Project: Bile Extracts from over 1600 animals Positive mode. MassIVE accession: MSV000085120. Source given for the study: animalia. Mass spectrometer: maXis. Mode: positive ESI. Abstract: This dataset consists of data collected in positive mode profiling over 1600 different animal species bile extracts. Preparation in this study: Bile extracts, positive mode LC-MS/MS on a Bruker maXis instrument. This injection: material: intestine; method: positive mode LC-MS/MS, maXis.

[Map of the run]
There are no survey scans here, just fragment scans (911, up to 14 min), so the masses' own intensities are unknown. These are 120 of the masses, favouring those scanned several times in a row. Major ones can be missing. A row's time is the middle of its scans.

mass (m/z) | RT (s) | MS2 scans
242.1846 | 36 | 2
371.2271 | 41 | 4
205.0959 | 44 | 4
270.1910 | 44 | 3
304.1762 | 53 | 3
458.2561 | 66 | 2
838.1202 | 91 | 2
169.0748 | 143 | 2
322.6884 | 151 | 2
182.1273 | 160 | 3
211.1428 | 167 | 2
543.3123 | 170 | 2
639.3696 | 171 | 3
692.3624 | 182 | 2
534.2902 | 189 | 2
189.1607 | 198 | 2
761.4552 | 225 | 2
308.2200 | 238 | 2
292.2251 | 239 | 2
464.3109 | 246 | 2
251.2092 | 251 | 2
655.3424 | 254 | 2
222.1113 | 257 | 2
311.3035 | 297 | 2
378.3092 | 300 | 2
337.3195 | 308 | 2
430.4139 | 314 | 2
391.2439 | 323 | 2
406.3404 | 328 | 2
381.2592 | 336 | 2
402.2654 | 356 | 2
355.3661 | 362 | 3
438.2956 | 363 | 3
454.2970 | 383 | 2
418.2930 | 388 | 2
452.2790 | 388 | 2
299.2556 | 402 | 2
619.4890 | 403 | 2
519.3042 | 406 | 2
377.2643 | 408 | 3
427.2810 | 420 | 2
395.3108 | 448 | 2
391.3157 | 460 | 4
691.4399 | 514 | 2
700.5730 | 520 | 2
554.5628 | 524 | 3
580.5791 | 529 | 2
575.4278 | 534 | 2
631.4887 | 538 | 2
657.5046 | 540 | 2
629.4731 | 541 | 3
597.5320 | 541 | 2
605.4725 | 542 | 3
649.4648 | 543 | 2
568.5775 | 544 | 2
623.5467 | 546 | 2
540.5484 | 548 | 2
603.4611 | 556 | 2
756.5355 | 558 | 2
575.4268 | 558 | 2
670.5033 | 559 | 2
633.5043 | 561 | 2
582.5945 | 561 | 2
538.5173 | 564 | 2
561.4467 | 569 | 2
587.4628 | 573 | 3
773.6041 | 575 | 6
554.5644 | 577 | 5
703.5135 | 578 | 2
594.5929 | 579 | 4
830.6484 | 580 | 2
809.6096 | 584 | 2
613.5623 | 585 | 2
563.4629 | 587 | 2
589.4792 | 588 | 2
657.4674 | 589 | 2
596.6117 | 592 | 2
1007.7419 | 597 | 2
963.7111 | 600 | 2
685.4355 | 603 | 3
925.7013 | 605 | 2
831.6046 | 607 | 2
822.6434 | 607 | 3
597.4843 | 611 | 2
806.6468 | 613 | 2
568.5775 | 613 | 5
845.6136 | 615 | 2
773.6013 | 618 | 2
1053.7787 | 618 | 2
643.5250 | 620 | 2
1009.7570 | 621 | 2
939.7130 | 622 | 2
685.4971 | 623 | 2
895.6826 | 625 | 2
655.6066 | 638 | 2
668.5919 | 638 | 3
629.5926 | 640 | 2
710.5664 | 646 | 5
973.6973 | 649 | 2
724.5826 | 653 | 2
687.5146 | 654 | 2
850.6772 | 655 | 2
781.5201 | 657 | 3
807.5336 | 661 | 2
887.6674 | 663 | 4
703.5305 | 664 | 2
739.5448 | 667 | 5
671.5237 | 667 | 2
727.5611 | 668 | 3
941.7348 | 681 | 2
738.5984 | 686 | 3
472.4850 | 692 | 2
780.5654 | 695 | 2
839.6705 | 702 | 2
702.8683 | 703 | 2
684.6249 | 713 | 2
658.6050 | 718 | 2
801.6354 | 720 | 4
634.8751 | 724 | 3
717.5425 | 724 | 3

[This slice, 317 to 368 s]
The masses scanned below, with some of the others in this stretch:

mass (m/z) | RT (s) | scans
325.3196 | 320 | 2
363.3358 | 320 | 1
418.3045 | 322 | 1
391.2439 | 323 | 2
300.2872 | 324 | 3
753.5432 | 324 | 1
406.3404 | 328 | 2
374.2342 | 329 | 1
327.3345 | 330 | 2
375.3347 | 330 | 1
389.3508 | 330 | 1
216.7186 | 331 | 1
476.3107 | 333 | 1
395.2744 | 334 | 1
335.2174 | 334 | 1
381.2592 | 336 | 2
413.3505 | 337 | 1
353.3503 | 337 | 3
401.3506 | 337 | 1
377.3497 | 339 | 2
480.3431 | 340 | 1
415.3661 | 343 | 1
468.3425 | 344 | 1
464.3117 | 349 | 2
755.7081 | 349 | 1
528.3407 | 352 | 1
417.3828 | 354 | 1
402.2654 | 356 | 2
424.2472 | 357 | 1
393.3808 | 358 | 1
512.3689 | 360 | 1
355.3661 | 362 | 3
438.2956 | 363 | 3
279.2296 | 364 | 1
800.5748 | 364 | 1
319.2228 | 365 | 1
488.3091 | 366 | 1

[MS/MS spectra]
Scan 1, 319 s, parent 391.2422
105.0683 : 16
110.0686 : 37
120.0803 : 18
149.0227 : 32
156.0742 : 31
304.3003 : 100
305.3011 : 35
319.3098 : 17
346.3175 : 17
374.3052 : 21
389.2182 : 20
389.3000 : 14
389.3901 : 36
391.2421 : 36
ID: Fragments with one fitting formula: 120.0803 C8H10N+.

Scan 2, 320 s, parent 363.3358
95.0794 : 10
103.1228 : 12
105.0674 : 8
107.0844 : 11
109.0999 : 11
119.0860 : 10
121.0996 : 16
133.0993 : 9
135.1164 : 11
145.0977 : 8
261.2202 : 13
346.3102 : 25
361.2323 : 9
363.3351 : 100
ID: Tentatively the lipid FA 20:3 amide of 1,3-diaminopropane (C23H42N2O, [M+H]+).

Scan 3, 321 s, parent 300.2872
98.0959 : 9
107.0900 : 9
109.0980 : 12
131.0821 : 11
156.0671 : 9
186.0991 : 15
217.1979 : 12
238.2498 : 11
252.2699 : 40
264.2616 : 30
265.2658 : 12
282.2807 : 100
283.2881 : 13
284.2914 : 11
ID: Composition C18H38NO2+; not identified further.

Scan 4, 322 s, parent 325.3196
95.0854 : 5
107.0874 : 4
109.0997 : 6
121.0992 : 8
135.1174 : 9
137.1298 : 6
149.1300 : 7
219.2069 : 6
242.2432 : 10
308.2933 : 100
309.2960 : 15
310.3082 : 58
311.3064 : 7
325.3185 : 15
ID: Tentatively the lipid FA 16:1 amide of putrescine (C20H40N2O, [M+H]+).
Peaks: 95.0854: C7H11+; 109.0997: C8H13+; 121.0992: C9H13+; 308.2933: C20H38NO+ loss of NH3; 325.3185: precursor

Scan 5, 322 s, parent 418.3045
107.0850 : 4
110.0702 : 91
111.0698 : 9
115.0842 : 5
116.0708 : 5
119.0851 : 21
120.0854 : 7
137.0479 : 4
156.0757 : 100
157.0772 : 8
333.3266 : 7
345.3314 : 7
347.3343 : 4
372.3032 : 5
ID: Fragments with one fitting formula: 119.0851 C9H11+, 116.0708 C5H10NO2+. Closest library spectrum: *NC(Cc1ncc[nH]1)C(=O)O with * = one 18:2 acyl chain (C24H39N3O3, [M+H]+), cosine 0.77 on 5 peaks; too weak to name it.

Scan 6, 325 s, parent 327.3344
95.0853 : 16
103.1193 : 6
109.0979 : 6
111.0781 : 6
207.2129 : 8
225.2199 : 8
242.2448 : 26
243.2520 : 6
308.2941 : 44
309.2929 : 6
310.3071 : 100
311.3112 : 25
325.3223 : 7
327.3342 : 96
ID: C20H43N2O+; most likely C20H42N2O as [M+H]+. No structure assigned.
Peaks: 95.0853: C7H11+; 225.2199: C15H29O+ loss of C5H14N2; 242.2448: C15H32NO+ loss of C5H11N; 310.3071: C20H40NO+ loss of NH3; 327.3342: precursor

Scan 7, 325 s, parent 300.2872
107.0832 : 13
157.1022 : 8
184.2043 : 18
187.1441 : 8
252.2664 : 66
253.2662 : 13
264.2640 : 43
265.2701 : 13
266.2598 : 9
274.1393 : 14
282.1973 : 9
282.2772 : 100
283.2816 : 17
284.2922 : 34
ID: Composition C18H38NO2+; not identified further.
Peaks: 184.2043: C12H26N+ loss of C6H12O2; 252.2664: C17H34N+ loss of CH4O2; 282.2772: C18H36NO+ loss of H2O

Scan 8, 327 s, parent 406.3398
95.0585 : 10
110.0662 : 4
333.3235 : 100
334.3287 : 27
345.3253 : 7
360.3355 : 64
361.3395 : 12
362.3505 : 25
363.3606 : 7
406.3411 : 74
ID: C24H44N3O2+; most likely C24H43N3O2 as [M+H]+. No structure assigned. Class: Carboxylic acids and derivatives.
Peaks: 95.0585: C5H7N2+; 333.3235: C22H41N2+ loss of C2H3NO2; 345.3253: C23H41N2+ loss of CH3NO2; 360.3355: C23H42N3+ loss of CH2O2; 362.3505: C23H44N3+ loss of CO2; 406.3411: precursor

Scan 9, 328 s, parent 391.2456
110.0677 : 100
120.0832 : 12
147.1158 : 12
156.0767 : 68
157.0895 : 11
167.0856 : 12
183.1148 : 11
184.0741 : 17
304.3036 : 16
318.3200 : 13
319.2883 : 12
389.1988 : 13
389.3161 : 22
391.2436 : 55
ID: Ion formula probably C21H36NaO5+. This scan alone may not settle the call.

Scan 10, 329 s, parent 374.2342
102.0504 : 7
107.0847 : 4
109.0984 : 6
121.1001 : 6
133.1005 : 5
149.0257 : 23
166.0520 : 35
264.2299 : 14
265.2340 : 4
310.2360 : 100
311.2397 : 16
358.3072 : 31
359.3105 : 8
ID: C19H36NO4S+; most likely C19H35NO4S as [M+H]+. No structure assigned. Class: Carboxylic acids and derivatives.
Peaks: 107.0847: C8H11+; 121.1001: C9H13+; 133.1005: C10H13+; 149.0257: C5H9O3S+; 166.0520: C5H12NO3S+; 264.2299: C17H30NO+ loss of C2H6O3S; 310.2360: C18H32NO3+ loss of CH4OS

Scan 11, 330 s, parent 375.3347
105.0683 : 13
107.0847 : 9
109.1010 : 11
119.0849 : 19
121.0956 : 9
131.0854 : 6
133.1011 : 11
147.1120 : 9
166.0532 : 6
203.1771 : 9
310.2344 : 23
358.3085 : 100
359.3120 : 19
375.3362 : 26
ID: Tentatively the lipid FA 21:4 amide of 1,3-diaminopropane (C24H42N2O, [M+H]+).
Peaks: 105.0683: C8H9+; 107.0847: C8H11+; 109.1010: C8H13+; 119.0849: C9H11+; 131.0854: C10H11+; 133.1011: C10H13+; 203.1771: C15H23+ loss of C9H20N2O; 358.3085: C24H40NO+ loss of NH3; 375.3362: precursor

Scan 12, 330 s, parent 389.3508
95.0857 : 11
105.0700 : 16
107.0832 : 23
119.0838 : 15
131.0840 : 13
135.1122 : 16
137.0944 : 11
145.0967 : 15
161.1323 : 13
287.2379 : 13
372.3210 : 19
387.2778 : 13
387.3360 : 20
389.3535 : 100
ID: Composition C25H45N2O+; not identified further.

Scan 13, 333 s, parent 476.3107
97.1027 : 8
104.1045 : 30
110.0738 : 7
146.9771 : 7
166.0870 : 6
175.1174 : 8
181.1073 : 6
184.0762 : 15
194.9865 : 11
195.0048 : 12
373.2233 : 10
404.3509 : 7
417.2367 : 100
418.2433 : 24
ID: Tentatively the lipid LPC O-14:0 (C22H48NO6P, [M+Na]+).
Peaks: 417.2367: C19H39NaO6P+ loss of C3H9N

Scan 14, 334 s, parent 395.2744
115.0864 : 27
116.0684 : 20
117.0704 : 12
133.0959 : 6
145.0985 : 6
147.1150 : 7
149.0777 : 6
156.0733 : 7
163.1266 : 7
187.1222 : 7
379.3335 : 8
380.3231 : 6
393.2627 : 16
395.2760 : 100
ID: Fragments with one fitting formula: 116.0684 C5H10NO2+, 115.0864 C5H11N2O+.

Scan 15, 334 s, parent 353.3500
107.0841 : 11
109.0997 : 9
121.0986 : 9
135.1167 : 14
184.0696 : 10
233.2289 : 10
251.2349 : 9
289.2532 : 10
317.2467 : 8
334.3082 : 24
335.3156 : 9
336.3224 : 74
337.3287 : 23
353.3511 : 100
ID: C22H45N2O+; most likely C22H44N2O as [M+H]+. No structure assigned.
Peaks: 107.0841: C8H11+; 109.0997: C8H13+; 135.1167: C10H15+; 251.2349: C17H31O+ loss of C5H14N2; 336.3224: C22H42NO+ loss of NH3; 353.3511: precursor

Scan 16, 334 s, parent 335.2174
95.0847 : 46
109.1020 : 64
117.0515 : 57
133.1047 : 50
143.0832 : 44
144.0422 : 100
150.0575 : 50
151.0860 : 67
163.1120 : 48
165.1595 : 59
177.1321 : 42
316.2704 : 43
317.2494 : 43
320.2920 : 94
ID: Ion formula probably C20H31O4+. This scan alone may not settle the call.

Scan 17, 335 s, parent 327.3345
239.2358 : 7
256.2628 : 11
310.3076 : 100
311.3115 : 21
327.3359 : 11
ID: C20H43N2O+; most likely C20H42N2O as [M+H]+. No structure assigned. Class: Fatty Acyls.
Peaks: 239.2358: C16H31O+ loss of C4H12N2; 256.2628: C16H34NO+ loss of C4H9N; 310.3076: C20H40NO+ loss of NH3; 327.3359: precursor

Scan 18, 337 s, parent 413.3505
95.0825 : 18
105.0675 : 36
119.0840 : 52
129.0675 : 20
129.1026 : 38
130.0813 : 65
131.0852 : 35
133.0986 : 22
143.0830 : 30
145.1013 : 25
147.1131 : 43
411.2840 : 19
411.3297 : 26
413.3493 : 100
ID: Fragments with one fitting formula: 145.1013 C11H13+, 131.0852 C10H11+, 129.1026 C6H13N2O+.

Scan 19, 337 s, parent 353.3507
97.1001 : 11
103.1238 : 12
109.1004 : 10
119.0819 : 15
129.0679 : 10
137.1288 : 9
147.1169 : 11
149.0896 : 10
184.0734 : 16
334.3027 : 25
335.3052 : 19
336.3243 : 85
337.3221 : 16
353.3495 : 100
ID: Likely the lipid FA 18:1 amide of putrescine (C22H44N2O, [M+H]+).

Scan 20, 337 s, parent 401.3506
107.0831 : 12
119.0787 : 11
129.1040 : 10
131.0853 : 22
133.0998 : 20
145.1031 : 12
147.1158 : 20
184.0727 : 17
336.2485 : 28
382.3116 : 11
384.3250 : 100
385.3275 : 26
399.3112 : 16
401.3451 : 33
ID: Tentatively the lipid FA 22:5 amide of putrescine (C26H44N2O, [M+H]+).
Peaks: 131.0853: C10H11+; 133.0998: C10H13+; 147.1158: C11H15+; 384.3250: C26H42NO+ loss of NH3; 401.3451: precursor

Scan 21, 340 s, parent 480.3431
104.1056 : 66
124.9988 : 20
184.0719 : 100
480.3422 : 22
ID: C24H51NO6P+; most likely C24H50NO6P as [M+H]+. No structure assigned. Class: Glycerophospholipids.
Peaks: 104.1056: C5H14NO+; 124.9988: C2H6O4P+; 184.0719: C5H15NO4P+; 480.3422: precursor

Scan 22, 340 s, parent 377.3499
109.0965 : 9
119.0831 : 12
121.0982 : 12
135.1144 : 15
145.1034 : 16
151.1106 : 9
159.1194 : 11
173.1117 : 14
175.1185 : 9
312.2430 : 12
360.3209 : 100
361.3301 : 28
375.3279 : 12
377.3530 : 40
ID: Tentatively the lipid FA 20:3 amide of putrescine (C24H44N2O, [M+H]+).
Peaks: 151.1106: C10H15O+; 360.3209: C24H42NO+ loss of NH3; 377.3530: precursor

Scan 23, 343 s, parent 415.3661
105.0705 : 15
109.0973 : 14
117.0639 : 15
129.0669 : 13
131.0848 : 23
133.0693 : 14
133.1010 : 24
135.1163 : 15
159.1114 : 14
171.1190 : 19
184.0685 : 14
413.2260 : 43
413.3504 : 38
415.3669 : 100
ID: Fragments with one fitting formula: 135.1163 C10H15+, 133.1010 C10H13+, 131.0848 C10H11+, 117.0639 C4H9N2O2+.

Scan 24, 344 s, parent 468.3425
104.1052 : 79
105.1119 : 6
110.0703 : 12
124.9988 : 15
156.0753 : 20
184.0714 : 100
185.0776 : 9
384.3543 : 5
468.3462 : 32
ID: Tentatively the lipid LPC O-15:0 (C23H50NO6P, [M+H]+).
Peaks: 104.1052: C5H14NO+; 124.9988: C2H6O4P+; 184.0714: C5H15NO4P+; 468.3462: precursor

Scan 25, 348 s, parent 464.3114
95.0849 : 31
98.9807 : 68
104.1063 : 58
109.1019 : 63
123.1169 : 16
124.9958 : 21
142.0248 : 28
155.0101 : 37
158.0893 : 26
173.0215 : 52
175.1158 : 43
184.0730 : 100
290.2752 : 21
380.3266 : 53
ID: Ion formula probably C23H47NO6P+.
Peaks: 95.0849: C7H11+; 104.1063: C5H14NO+; 123.1169: C9H15+; 142.0248: C2H9NO4P+; 155.0101: C3H8O5P+; 380.3266: C20H47NO3P+ loss of C3O3

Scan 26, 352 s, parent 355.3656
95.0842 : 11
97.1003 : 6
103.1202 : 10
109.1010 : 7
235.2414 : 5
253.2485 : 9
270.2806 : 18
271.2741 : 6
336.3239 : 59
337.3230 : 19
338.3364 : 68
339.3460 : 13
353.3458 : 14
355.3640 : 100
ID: C22H47N2O+; most likely C22H46N2O as [M+H]+. No structure assigned.

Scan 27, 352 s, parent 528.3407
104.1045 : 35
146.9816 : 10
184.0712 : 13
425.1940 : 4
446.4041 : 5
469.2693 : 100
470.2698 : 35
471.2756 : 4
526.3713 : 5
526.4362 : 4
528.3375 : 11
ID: Tentatively the lipid LPC O-18:2 (C26H52NO6P, [M+Na]+).
Peaks: 146.9816: C2H5NaO4P+; 469.2693: C23H43NaO6P+ loss of C3H9N; 528.3375: precursor

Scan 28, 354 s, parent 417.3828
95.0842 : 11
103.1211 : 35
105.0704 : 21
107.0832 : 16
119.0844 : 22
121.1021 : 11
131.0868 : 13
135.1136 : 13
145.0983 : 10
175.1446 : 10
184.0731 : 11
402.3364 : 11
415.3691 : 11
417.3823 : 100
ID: Ranked ion formulas (unconfirmed): C27H49N2O+, score 0.87. The first would be C27H48N2O as [M+H]+. Under C27H49N2O+: peaks explained: 119.0844 C9H11+, 105.0704 C8H9+, 103.1211 C5H15N2+, 95.0842 C7H11+.

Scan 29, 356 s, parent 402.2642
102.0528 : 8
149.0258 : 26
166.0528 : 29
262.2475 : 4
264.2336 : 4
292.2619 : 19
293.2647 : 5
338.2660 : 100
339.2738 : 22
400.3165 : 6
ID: C21H40NO4S+; most likely C21H39NO4S as [M+H]+. No structure assigned.
Peaks: 149.0258: C5H9O3S+; 166.0528: C5H12NO3S+; 292.2619: C19H34NO+ loss of C2H6O3S; 338.2660: C20H36NO3+ loss of CH4OS

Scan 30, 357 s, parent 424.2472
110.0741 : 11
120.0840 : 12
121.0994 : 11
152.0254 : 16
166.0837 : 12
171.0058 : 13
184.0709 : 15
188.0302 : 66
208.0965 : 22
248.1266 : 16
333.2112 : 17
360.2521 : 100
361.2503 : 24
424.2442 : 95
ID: Appears at about the same time as scan 29, and the two masses fit one molecule, C21H39NO4S, as [M+H]+ there and [M+Na]+ here. That would make the ion C21H39NNaO4S+.
Peaks: 120.0840: C5H14NS+; 121.0994: C9H13+; 208.0965: C11H14NO3+; 360.2521: C19H38NO3S+ loss of C2HNaO; 424.2442: precursor

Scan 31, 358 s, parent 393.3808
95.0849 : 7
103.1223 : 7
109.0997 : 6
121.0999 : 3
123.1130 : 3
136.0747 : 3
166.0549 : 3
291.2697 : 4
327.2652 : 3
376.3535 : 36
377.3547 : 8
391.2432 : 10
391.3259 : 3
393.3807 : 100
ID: C25H49N2O+; most likely C25H48N2O as [M+H]+. No structure assigned. Class: Fatty Acyls.
Peaks: 95.0849: C7H11+; 103.1223: C5H15N2+; 109.0997: C8H13+; 121.0999: C9H13+; 136.0747: C8H10NO+; 376.3535: C25H46NO+ loss of NH3; 393.3807: precursor

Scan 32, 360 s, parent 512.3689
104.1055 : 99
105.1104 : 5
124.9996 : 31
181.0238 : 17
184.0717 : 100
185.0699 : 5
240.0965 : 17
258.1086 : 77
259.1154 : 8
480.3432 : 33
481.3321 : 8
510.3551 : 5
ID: C25H55NO7P+; most likely C25H54NO7P as [M+H]+. No structure assigned. Class: Glycerophospholipids.
Ranked candidates for C25H54NO7P [M+H]+: 1-O-(2-methoxyhexadecyl)-glycerol-3-phosphocholine, CCCCCCCCCCCCCCC(COCC(O)COP(=O)([O-])OCC[N+](C)(C)C)OC 0.23; CCCCCCCCCCCCCCCC(OC)OCC(O)COP(=O)([O-])OCC[N+](C)(C)C (in silico) 0.13; something else 0.64
Peaks: 104.1055: C5H14NO+; 124.9996: C2H6O4P+; 181.0238: C5H10O5P+; 184.0717: C5H15NO4P+; 240.0965: C8H19NO5P+; 480.3432: C24H51NO6P+ loss of CH4O

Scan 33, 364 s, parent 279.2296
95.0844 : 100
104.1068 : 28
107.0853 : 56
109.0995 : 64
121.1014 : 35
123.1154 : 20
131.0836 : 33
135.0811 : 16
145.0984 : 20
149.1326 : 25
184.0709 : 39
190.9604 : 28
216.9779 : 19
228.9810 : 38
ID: Fragments with one fitting formula: 149.1326 C11H17+, 107.0853 C8H11+, 104.1068 C5H14NO+.

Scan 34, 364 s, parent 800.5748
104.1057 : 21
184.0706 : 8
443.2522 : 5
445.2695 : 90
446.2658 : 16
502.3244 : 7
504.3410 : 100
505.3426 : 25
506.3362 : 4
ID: Ion formula probably C44H83NO9P+. Class: Glycerophospholipids.
Peaks: 104.1057: C5H14NO+; 184.0706: C5H15NO4P+; 443.2522: C23H40O6P+; 445.2695: C23H42O6P+; 446.2658: C22H41NO6P+; 502.3244: C26H49NO6P+; 504.3410: C26H51NO6P+

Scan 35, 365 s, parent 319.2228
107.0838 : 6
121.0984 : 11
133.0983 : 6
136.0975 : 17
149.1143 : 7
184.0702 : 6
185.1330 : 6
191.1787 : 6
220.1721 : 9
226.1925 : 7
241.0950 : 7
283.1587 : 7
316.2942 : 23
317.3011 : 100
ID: Ion formula probably C20H31O3+. This scan alone may not settle the call.

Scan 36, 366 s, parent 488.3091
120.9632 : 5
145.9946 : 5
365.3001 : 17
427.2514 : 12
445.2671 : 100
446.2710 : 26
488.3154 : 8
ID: C23H48NNaO6P+; most likely C23H48NO6P as [M+Na]+. No structure assigned. Class: Glycerophospholipids.
Peaks: 365.3001: C21H42NaO3+ loss of C2H6NO3P; 445.2671: C21H43NaO6P+ loss of C2H5N

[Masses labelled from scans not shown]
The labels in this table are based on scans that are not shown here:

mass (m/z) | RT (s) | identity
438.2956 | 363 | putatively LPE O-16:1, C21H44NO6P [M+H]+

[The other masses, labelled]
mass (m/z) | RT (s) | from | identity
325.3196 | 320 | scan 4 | tentatively FA 16:1 amide of putrescine, C20H40N2O [M+H]+
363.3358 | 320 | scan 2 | tentatively FA 20:3 amide of 1,3-diaminopropane, C23H42N2O [M+H]+
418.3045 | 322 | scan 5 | no label
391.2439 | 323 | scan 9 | tentatively C21H36NaO5+
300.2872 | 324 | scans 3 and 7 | probably C18H38NO2+
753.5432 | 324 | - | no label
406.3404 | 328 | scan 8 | probably C24H43N3O2 [M+H]+
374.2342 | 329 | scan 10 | probably C19H35NO4S [M+H]+
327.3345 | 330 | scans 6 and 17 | probably C20H42N2O [M+H]+
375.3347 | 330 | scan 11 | tentatively FA 21:4 amide of 1,3-diaminopropane, C24H42N2O [M+H]+
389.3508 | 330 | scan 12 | probably C25H45N2O+
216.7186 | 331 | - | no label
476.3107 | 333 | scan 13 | tentatively LPC O-14:0, C22H48NO6P [M+Na]+
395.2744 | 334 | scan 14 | no label
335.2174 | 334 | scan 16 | tentatively C20H31O4+
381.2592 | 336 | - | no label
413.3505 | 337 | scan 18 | no label
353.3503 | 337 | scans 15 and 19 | likely FA 18:1 amide of putrescine, C22H44N2O [M+H]+
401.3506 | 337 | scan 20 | tentatively FA 22:5 amide of putrescine, C26H44N2O [M+H]+
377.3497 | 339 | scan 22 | tentatively FA 20:3 amide of putrescine, C24H44N2O [M+H]+
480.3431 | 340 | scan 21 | probably C24H50NO6P [M+H]+
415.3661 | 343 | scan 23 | no label
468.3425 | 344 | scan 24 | tentatively LPC O-15:0, C23H50NO6P [M+H]+
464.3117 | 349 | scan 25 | tentatively C23H47NO6P+
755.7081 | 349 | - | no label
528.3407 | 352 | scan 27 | tentatively LPC O-18:2, C26H52NO6P [M+Na]+
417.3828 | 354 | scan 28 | no label
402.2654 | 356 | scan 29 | probably C21H39NO4S [M+H]+
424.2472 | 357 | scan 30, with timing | probably [M+Na]+ of the molecule that gives 402.2654 (C21H39NO4S)
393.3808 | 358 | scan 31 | probably C25H48N2O [M+H]+
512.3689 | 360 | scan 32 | probably C25H54NO7P [M+H]+
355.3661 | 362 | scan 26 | probably C22H46N2O [M+H]+
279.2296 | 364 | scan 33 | no label
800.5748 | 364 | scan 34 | tentatively C44H83NO9P+
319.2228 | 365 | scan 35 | tentatively C20H31O3+
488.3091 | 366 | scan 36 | probably C23H48NO6P [M+Na]+

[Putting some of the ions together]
- At 356 s, 2 masses probably come from one molecule, C21H39NO4S: 402.2654 [M+H]+ and 424.2472 [M+Na]+.